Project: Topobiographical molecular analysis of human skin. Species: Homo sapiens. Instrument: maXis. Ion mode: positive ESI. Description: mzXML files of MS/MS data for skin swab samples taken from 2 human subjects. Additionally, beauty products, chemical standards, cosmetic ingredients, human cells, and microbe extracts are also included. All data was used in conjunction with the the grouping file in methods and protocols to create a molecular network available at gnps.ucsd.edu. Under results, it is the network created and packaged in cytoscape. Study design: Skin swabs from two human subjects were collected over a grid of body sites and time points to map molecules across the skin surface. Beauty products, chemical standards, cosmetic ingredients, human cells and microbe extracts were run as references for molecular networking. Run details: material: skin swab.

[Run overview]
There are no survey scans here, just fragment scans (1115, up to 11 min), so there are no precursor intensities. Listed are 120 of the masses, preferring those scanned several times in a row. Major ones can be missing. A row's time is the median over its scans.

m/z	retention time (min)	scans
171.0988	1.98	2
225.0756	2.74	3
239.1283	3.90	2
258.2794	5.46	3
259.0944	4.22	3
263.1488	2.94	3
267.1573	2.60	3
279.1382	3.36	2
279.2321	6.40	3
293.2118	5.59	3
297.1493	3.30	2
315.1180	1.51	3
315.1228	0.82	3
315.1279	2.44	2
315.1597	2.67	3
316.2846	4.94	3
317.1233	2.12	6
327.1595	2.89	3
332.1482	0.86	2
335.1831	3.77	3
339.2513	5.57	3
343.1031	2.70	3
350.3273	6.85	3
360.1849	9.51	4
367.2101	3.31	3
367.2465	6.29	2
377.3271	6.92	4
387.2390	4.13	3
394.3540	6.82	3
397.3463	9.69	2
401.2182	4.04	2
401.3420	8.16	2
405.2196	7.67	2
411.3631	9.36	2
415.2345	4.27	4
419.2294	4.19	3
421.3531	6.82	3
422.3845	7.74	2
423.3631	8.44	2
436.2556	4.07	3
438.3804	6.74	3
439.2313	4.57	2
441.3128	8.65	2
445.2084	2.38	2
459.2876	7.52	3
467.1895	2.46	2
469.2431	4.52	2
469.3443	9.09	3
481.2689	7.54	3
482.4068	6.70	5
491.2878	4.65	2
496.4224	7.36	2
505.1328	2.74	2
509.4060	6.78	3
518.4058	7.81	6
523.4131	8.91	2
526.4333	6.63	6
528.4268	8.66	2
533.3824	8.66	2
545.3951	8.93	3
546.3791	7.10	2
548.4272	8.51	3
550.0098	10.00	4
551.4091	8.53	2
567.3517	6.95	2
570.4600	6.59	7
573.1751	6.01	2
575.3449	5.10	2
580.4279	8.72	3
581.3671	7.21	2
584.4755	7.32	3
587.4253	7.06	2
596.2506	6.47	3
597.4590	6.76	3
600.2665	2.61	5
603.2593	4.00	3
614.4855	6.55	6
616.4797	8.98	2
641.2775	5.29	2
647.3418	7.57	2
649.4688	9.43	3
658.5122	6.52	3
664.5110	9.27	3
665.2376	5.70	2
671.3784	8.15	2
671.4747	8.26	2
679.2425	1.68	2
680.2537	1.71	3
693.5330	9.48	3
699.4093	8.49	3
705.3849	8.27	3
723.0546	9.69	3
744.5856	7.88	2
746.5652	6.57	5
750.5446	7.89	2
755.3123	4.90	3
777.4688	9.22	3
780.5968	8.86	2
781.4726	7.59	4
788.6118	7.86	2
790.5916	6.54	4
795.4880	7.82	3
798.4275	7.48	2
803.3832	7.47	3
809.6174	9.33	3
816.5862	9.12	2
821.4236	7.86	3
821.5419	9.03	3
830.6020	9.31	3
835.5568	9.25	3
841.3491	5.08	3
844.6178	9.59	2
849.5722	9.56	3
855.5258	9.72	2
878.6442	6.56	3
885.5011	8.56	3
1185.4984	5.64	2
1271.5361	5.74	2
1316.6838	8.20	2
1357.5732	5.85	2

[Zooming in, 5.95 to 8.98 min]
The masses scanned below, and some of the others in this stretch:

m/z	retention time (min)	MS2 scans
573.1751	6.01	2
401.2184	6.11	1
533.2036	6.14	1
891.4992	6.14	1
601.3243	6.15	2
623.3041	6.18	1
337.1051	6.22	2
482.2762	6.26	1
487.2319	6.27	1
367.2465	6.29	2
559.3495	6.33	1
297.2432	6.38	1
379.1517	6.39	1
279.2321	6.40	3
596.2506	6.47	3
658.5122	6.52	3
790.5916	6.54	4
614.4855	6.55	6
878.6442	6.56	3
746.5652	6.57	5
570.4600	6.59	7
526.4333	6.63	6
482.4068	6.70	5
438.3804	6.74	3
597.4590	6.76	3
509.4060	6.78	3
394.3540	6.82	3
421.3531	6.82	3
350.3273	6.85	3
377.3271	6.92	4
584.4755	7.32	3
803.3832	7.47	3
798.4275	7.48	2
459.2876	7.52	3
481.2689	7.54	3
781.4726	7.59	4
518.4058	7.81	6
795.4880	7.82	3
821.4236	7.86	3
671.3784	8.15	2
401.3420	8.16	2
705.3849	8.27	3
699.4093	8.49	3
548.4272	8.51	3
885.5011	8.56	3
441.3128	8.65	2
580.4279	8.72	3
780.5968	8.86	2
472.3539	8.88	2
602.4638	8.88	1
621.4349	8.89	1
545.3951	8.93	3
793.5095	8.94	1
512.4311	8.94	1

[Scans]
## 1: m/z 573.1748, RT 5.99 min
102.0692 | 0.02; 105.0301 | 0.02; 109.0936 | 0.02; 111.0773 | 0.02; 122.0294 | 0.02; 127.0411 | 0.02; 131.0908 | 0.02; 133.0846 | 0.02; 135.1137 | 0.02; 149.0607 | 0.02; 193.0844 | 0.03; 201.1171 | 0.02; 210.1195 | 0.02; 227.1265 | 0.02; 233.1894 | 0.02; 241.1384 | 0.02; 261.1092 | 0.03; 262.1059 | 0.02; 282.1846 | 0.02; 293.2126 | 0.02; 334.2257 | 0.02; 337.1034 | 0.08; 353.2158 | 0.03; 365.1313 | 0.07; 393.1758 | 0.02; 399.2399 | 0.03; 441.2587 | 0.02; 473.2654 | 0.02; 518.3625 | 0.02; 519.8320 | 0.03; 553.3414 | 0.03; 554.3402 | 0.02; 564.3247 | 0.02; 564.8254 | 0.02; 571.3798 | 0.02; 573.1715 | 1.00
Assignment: Composition C30H30NaO10+; not identified further. This ion alone may not settle the call.

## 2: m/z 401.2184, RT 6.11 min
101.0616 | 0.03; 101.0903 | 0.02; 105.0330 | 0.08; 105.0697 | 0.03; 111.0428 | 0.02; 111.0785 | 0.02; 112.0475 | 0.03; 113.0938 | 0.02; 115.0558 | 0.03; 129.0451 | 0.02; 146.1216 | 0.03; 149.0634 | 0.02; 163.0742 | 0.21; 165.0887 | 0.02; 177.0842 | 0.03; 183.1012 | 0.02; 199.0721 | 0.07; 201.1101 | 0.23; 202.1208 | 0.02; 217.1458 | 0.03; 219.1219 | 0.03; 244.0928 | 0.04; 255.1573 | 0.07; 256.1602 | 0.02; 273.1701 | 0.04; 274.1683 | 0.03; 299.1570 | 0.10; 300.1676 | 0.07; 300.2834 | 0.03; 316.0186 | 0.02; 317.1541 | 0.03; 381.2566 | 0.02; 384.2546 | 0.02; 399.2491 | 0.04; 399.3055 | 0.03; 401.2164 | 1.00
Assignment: Precursor loses C6H10O4 to 255.1573. Best ion formula, uncertain: C20H33O8+. This scan alone may not settle the call. (p = 0.80)

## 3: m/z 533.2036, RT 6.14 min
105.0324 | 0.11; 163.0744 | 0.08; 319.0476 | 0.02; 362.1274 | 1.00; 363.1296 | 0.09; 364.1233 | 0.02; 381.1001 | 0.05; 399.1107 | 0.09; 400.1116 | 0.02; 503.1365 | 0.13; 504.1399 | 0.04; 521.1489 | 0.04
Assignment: [M+H]+ of C26H25FN8O4; best candidate, uncertain: C#CCN(Cc1cc2c(=O)[nH]c(C)nc2cc1C)c1ccc(C(=O)NC(CCc2nn[nH]n2)C(=O)O)c(F)c1. This scan alone may not settle the call. (p = 0.65).
Ranked candidates for C26H25FN8O4 [M+H]+:
- C#CCN(Cc1cc2c(=O)[nH]c(C)nc2cc1C)c1ccc(C(=O)NC(CCc2nn[nH]n2)C(=O)O)c(F)c1 65%
- something else 35%

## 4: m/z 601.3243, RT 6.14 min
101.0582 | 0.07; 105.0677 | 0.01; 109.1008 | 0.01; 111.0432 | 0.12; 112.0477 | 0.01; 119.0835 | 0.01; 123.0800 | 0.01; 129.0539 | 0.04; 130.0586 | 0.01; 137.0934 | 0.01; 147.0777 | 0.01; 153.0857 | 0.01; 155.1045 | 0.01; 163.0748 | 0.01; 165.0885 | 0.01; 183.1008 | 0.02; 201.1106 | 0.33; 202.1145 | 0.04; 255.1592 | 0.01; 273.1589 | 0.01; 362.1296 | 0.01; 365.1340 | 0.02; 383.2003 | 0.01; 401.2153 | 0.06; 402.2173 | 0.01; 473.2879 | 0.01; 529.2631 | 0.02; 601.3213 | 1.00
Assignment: [M+H]+ of C30H48O12; best candidate, uncertain: (AA-BD)3 cyclic, O=C1CCCCC(=O)OCCCCOC(=O)CCCCC(=O)OCCCCOC(=O)CCCCC(=O)OCCCCO1. (p = 0.63).
Ranked candidates for C30H48O12 [M+H]+:
- (AA-BD)3 cyclic, O=C1CCCCC(=O)OCCCCOC(=O)CCCCC(=O)OCCCCOC(=O)CCCCC(=O)OCCCCO1 63%
- something else 37%

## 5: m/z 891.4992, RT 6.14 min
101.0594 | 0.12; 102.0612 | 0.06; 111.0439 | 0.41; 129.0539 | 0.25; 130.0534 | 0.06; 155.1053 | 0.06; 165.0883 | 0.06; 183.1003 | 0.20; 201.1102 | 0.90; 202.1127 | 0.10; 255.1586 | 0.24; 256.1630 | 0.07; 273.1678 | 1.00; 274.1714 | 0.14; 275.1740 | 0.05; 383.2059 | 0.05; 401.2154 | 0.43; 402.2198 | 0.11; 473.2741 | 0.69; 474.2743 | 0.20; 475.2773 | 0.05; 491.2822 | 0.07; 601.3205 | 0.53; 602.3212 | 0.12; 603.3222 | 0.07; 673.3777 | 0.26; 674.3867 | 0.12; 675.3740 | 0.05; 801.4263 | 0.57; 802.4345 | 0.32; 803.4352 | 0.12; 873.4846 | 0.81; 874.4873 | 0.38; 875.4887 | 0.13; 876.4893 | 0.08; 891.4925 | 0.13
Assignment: Precursor loses H2O to 873.4846. Fragment formulas: 873.4846 C44H73O17+, 473.2741 C24H41O9+, 273.1678 C14H25O5+, 201.1102 C10H17O4+. Best ion formula, uncertain: C44H75O18+. (p = 0.59)

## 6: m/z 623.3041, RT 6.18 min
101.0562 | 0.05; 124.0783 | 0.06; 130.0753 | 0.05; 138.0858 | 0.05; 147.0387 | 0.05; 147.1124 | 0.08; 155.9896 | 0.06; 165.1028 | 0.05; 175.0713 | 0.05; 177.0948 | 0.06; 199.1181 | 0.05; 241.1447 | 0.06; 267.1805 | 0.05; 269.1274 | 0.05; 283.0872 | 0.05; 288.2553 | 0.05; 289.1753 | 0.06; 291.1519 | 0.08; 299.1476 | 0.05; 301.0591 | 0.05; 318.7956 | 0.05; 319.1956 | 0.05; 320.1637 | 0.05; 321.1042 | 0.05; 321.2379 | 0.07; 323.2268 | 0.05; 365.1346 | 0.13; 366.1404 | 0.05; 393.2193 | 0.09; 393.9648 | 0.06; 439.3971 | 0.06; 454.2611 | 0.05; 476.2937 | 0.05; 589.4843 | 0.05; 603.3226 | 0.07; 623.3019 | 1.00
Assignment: Appears at about the same time as scan 4, and together they fit one molecule, C30H48O12, as [M+H]+ there and [M+Na]+ here. So this ion is probably C30H48NaO12+.

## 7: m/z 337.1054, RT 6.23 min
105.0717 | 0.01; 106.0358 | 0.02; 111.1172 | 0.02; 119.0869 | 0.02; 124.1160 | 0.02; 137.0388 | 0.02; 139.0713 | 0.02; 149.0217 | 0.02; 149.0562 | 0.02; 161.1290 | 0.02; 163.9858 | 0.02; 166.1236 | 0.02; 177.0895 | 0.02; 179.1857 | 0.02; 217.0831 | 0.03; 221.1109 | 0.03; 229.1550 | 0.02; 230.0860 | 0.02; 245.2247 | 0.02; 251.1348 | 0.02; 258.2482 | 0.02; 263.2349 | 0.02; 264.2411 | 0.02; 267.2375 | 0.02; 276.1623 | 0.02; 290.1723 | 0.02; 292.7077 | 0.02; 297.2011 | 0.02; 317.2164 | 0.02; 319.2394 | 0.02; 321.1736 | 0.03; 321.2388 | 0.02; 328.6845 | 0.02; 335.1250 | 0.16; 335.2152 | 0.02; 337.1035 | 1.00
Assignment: Best ion formula, uncertain: C18H18NaO5+. This ion alone may not settle the call.

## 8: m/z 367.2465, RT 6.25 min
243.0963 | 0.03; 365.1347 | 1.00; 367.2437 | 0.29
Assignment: Composition C19H36NaO5+; not identified further. This ion alone may not settle the call. Some main peaks are unassigned, so the spectrum may be mixed.

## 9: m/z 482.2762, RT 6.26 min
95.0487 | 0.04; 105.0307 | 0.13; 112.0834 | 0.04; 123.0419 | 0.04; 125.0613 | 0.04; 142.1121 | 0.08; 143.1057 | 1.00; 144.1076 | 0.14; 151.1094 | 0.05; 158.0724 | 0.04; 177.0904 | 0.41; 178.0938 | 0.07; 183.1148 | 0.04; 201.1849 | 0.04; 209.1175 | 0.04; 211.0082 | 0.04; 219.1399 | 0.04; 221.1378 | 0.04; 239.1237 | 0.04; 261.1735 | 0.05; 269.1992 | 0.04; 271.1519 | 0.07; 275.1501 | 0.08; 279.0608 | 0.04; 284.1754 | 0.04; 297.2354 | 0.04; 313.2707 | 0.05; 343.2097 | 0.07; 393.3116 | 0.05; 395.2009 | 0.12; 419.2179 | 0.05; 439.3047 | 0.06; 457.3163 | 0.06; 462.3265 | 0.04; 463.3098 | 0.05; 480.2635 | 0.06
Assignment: Fragment formulas: 395.2009 C21H31O7+, 177.0904 C11H13O2+, 143.1057 C8H15O2+. Best ion formula, uncertain: C25H40NO8+. (p = 0.75)

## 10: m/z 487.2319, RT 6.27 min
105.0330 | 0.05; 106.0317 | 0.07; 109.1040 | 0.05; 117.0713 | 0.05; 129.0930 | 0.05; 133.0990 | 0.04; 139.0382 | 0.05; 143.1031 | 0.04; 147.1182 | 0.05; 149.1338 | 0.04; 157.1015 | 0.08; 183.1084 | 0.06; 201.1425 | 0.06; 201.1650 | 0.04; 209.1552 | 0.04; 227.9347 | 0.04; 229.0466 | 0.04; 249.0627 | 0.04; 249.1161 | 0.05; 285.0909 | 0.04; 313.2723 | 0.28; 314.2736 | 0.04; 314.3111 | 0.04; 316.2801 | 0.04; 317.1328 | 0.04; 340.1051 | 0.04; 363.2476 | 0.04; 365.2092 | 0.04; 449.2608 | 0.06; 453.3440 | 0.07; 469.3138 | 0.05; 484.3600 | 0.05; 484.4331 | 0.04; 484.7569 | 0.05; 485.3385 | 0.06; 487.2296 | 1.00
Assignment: Best ion formula, uncertain: C25H36NaO8+. This ion alone may not settle the call.

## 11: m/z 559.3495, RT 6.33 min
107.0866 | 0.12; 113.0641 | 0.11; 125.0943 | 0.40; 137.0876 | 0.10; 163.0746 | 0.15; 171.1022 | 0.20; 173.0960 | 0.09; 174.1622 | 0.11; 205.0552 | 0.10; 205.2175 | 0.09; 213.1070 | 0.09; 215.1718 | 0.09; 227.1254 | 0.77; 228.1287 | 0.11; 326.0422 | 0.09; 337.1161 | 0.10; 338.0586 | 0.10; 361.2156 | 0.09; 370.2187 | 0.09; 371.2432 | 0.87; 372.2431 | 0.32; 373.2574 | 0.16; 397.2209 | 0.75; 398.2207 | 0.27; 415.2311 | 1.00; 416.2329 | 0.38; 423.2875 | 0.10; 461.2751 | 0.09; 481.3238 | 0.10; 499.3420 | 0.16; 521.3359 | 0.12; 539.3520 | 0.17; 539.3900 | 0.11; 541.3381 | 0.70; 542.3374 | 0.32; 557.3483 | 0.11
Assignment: Precursor loses H2O to 541.3381. Best ion formula, uncertain: C29H51O10+.

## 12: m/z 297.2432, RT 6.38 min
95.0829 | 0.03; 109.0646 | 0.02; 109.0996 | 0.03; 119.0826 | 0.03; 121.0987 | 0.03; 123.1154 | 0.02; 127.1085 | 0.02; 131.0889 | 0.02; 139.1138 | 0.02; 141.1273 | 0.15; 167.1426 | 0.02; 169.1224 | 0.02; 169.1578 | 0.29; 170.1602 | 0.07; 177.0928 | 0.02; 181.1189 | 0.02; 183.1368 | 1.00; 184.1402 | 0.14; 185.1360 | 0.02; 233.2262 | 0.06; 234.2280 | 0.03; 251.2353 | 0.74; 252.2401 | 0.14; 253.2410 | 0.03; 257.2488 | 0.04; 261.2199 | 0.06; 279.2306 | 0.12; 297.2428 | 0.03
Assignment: Precursor loses H2O to 279.2306, CH2O2 to 251.2353. Assigned product ions: 251.2353 C17H31O+, 183.1368 C11H19O2+, 169.1578 C11H21O+, 141.1273 C9H17O+. Likely formula C18H32O3 ([M+H]+, ion C18H33O3+). (p = 0.88)

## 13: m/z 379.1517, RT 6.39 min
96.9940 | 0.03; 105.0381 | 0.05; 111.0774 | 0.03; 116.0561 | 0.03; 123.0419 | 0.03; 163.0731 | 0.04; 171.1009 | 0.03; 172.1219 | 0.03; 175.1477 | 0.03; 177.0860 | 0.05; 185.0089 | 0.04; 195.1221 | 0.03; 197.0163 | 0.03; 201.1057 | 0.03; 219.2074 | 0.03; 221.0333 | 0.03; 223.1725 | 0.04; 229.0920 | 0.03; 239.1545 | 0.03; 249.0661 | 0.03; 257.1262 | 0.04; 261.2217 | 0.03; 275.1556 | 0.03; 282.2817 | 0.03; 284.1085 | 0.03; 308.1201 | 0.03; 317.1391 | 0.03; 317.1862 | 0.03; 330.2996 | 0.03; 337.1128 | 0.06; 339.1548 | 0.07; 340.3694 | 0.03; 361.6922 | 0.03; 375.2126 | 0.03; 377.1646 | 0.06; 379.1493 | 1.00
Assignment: Best ion formula, uncertain: C21H24NaO5+. This ion alone may not settle the call.

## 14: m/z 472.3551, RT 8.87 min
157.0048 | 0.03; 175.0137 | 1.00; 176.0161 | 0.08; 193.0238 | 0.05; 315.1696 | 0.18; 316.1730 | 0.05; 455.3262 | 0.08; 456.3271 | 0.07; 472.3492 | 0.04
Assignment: Assigned ions: 455.3262 C26H48O4P+, 315.1696 C16H28O4P+, 175.0137 C6H8O4P+. Best ion formula, uncertain: C26H51NO4P+. (p = 0.50).
Ranked candidates for C26H47O4P [M+NH4]+:
- bis(8-methylnonyl) phenyl phosphate, CC(C)CCCCCCCOP(=O)(OCCCCCCCC(C)C)Oc1ccccc1 38%
- something else 62%

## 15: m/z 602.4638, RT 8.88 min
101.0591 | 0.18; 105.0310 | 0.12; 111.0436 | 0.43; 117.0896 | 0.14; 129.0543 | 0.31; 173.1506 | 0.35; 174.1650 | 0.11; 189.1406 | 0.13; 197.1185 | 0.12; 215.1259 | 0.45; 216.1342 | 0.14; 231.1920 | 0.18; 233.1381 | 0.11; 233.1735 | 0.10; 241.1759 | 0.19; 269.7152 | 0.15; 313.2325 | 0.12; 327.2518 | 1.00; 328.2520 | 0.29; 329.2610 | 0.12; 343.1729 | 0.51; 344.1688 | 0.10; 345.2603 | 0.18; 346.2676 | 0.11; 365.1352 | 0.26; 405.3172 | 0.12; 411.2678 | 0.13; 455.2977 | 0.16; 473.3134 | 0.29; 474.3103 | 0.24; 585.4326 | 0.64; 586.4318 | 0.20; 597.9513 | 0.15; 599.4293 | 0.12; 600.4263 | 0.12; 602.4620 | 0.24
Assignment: Precursor loses NH3 to 585.4326. Best ion formula, uncertain: C33H64NO8+. (p = 0.82)

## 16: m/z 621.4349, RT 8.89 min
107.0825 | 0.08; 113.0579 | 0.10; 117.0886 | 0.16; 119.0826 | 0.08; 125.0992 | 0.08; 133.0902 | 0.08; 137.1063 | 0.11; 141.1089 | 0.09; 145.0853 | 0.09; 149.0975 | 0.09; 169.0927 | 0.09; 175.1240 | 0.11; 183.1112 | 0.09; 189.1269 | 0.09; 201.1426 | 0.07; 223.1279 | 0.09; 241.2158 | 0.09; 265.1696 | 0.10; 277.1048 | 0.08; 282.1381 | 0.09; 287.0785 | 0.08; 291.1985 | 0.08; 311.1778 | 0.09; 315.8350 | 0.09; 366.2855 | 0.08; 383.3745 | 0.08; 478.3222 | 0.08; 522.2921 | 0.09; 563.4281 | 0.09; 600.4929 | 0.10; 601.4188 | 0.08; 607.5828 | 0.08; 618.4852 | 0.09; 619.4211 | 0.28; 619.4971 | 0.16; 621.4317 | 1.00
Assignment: Composition C34H62NaO8+; not identified further. This ion alone may not settle the call.

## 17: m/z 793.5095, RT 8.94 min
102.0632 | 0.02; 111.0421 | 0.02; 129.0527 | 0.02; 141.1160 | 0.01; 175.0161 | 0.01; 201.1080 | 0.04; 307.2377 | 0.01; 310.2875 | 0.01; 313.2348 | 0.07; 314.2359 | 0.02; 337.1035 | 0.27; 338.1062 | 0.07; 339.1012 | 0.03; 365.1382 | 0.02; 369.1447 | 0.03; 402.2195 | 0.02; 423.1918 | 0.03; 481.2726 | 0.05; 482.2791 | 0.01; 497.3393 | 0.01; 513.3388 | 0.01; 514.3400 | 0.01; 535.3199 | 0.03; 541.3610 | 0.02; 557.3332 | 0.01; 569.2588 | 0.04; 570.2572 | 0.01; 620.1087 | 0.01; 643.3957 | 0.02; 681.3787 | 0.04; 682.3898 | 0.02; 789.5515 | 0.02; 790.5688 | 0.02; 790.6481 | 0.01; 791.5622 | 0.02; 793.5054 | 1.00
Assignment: Likely formula C42H74O12 ([M+Na]+, ion C42H74NaO12+). (p = 0.79)

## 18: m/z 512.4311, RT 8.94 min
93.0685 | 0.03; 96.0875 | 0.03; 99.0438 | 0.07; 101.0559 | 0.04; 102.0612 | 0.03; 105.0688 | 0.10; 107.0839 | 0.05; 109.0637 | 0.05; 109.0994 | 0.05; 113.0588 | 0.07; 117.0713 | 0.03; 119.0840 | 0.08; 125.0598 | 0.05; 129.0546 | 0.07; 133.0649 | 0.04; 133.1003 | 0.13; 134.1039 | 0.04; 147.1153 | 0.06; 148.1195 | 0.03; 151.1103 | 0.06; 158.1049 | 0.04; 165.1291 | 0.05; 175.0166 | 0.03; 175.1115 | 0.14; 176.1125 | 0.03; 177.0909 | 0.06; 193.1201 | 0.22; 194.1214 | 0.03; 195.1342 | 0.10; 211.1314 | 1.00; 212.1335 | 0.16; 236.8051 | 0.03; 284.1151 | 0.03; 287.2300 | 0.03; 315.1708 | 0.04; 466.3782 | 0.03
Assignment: Best ion formula, uncertain: C30H58NO5+. (p = 0.57)

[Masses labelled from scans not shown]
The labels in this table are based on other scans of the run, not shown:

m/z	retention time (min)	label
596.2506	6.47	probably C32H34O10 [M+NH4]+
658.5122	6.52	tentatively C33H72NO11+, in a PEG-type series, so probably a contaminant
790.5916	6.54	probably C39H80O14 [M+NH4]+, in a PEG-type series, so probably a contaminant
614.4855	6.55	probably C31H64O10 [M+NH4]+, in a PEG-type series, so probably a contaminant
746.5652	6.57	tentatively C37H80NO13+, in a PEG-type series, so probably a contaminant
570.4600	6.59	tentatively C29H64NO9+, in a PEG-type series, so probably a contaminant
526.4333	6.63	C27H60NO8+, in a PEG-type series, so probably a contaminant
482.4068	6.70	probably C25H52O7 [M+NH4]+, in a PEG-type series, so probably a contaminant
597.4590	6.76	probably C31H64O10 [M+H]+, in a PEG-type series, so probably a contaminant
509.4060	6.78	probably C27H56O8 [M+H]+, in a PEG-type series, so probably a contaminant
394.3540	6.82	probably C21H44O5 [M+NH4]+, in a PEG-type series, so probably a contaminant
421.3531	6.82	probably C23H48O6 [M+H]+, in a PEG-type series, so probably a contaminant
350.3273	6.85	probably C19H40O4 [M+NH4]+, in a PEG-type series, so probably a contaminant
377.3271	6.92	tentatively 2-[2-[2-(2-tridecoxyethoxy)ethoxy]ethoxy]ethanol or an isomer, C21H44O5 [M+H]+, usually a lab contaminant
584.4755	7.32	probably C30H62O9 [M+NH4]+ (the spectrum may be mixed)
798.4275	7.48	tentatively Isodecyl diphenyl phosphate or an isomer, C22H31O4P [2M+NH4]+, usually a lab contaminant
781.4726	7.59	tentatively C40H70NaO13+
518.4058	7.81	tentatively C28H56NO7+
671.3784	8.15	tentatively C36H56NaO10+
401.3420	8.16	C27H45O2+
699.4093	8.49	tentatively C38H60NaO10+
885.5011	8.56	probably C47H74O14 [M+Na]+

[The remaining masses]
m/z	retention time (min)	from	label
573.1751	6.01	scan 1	probably C30H30NaO10+
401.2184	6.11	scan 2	tentatively C20H33O8+
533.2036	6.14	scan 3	tentatively C#CCN(Cc1cc2c(=O)[nH]c(C)nc2cc1C)c1ccc(C(=O)NC(CCc2nn[nH]n2)C(=O)O)c(F)c1, C26H25FN8O4 [M+H]+
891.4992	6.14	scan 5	tentatively C44H75O18+
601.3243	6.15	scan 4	tentatively (AA-BD)3 cyclic, C30H48O12 [M+H]+, usually a lab contaminant
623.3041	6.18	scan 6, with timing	probably [M+Na]+ of the molecule that gives 601.3243 (tentatively (AA-BD)3 cyclic), usually a lab contaminant
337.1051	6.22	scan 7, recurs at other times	tentatively C18H18NaO5+ (perhaps background, or a peak's tail)
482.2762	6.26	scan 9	tentatively C25H40NO8+
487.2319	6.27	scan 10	tentatively C25H36NaO8+
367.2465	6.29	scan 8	probably C19H36NaO5+ (the spectrum may be mixed)
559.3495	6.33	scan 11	tentatively C29H51O10+
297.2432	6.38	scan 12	probably C18H32O3 [M+H]+
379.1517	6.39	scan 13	tentatively C21H24NaO5+
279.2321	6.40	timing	probably [M+H-H2O]+ of the molecule that gives 297.2432 (C18H32O3)
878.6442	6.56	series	likely an ethoxylated polymer, in a series with steps of C2H4O
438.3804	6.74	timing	probably [M+NH4]+ of the molecule that gives 421.3531 (C23H48O6), in a PEG-type series, so probably a contaminant
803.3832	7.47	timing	probably [2M+Na]+ of the molecule that gives 798.4275 (tentatively Isodecyl diphenyl phosphate or an isomer), usually a lab contaminant
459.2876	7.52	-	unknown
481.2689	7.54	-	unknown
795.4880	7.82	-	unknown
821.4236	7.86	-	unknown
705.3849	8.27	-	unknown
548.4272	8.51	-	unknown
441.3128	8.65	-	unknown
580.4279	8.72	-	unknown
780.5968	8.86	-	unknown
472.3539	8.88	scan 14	tentatively C26H51NO4P+
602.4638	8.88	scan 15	tentatively C33H64NO8+
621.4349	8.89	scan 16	probably C34H62NaO8+
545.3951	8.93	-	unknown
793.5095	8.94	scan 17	probably C42H74O12 [M+Na]+
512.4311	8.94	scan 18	tentatively C30H58NO5+

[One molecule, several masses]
- At 6.15 min, 2 masses probably come from one molecule, tentatively (AA-BD)3 cyclic (C30H48O12), usually a lab contaminant: 601.3243 [M+H]+ and 623.3041 [M+Na]+.
- At 6.38 min, 2 masses probably come from one molecule, C18H32O3: 297.2432 [M+H]+ and 279.2321 [M+H-H2O]+.
- At 6.82 min, 2 masses probably come from one molecule, C23H48O6, in a PEG-type series, so probably a contaminant: 421.3531 [M+H]+ and 438.3804 [M+NH4]+.
- At 7.48 min, 2 masses probably come from one molecule, tentatively Isodecyl diphenyl phosphate or an isomer (C22H31O4P), usually a lab contaminant: 798.4275 [2M+NH4]+ and 803.3832 [2M+Na]+.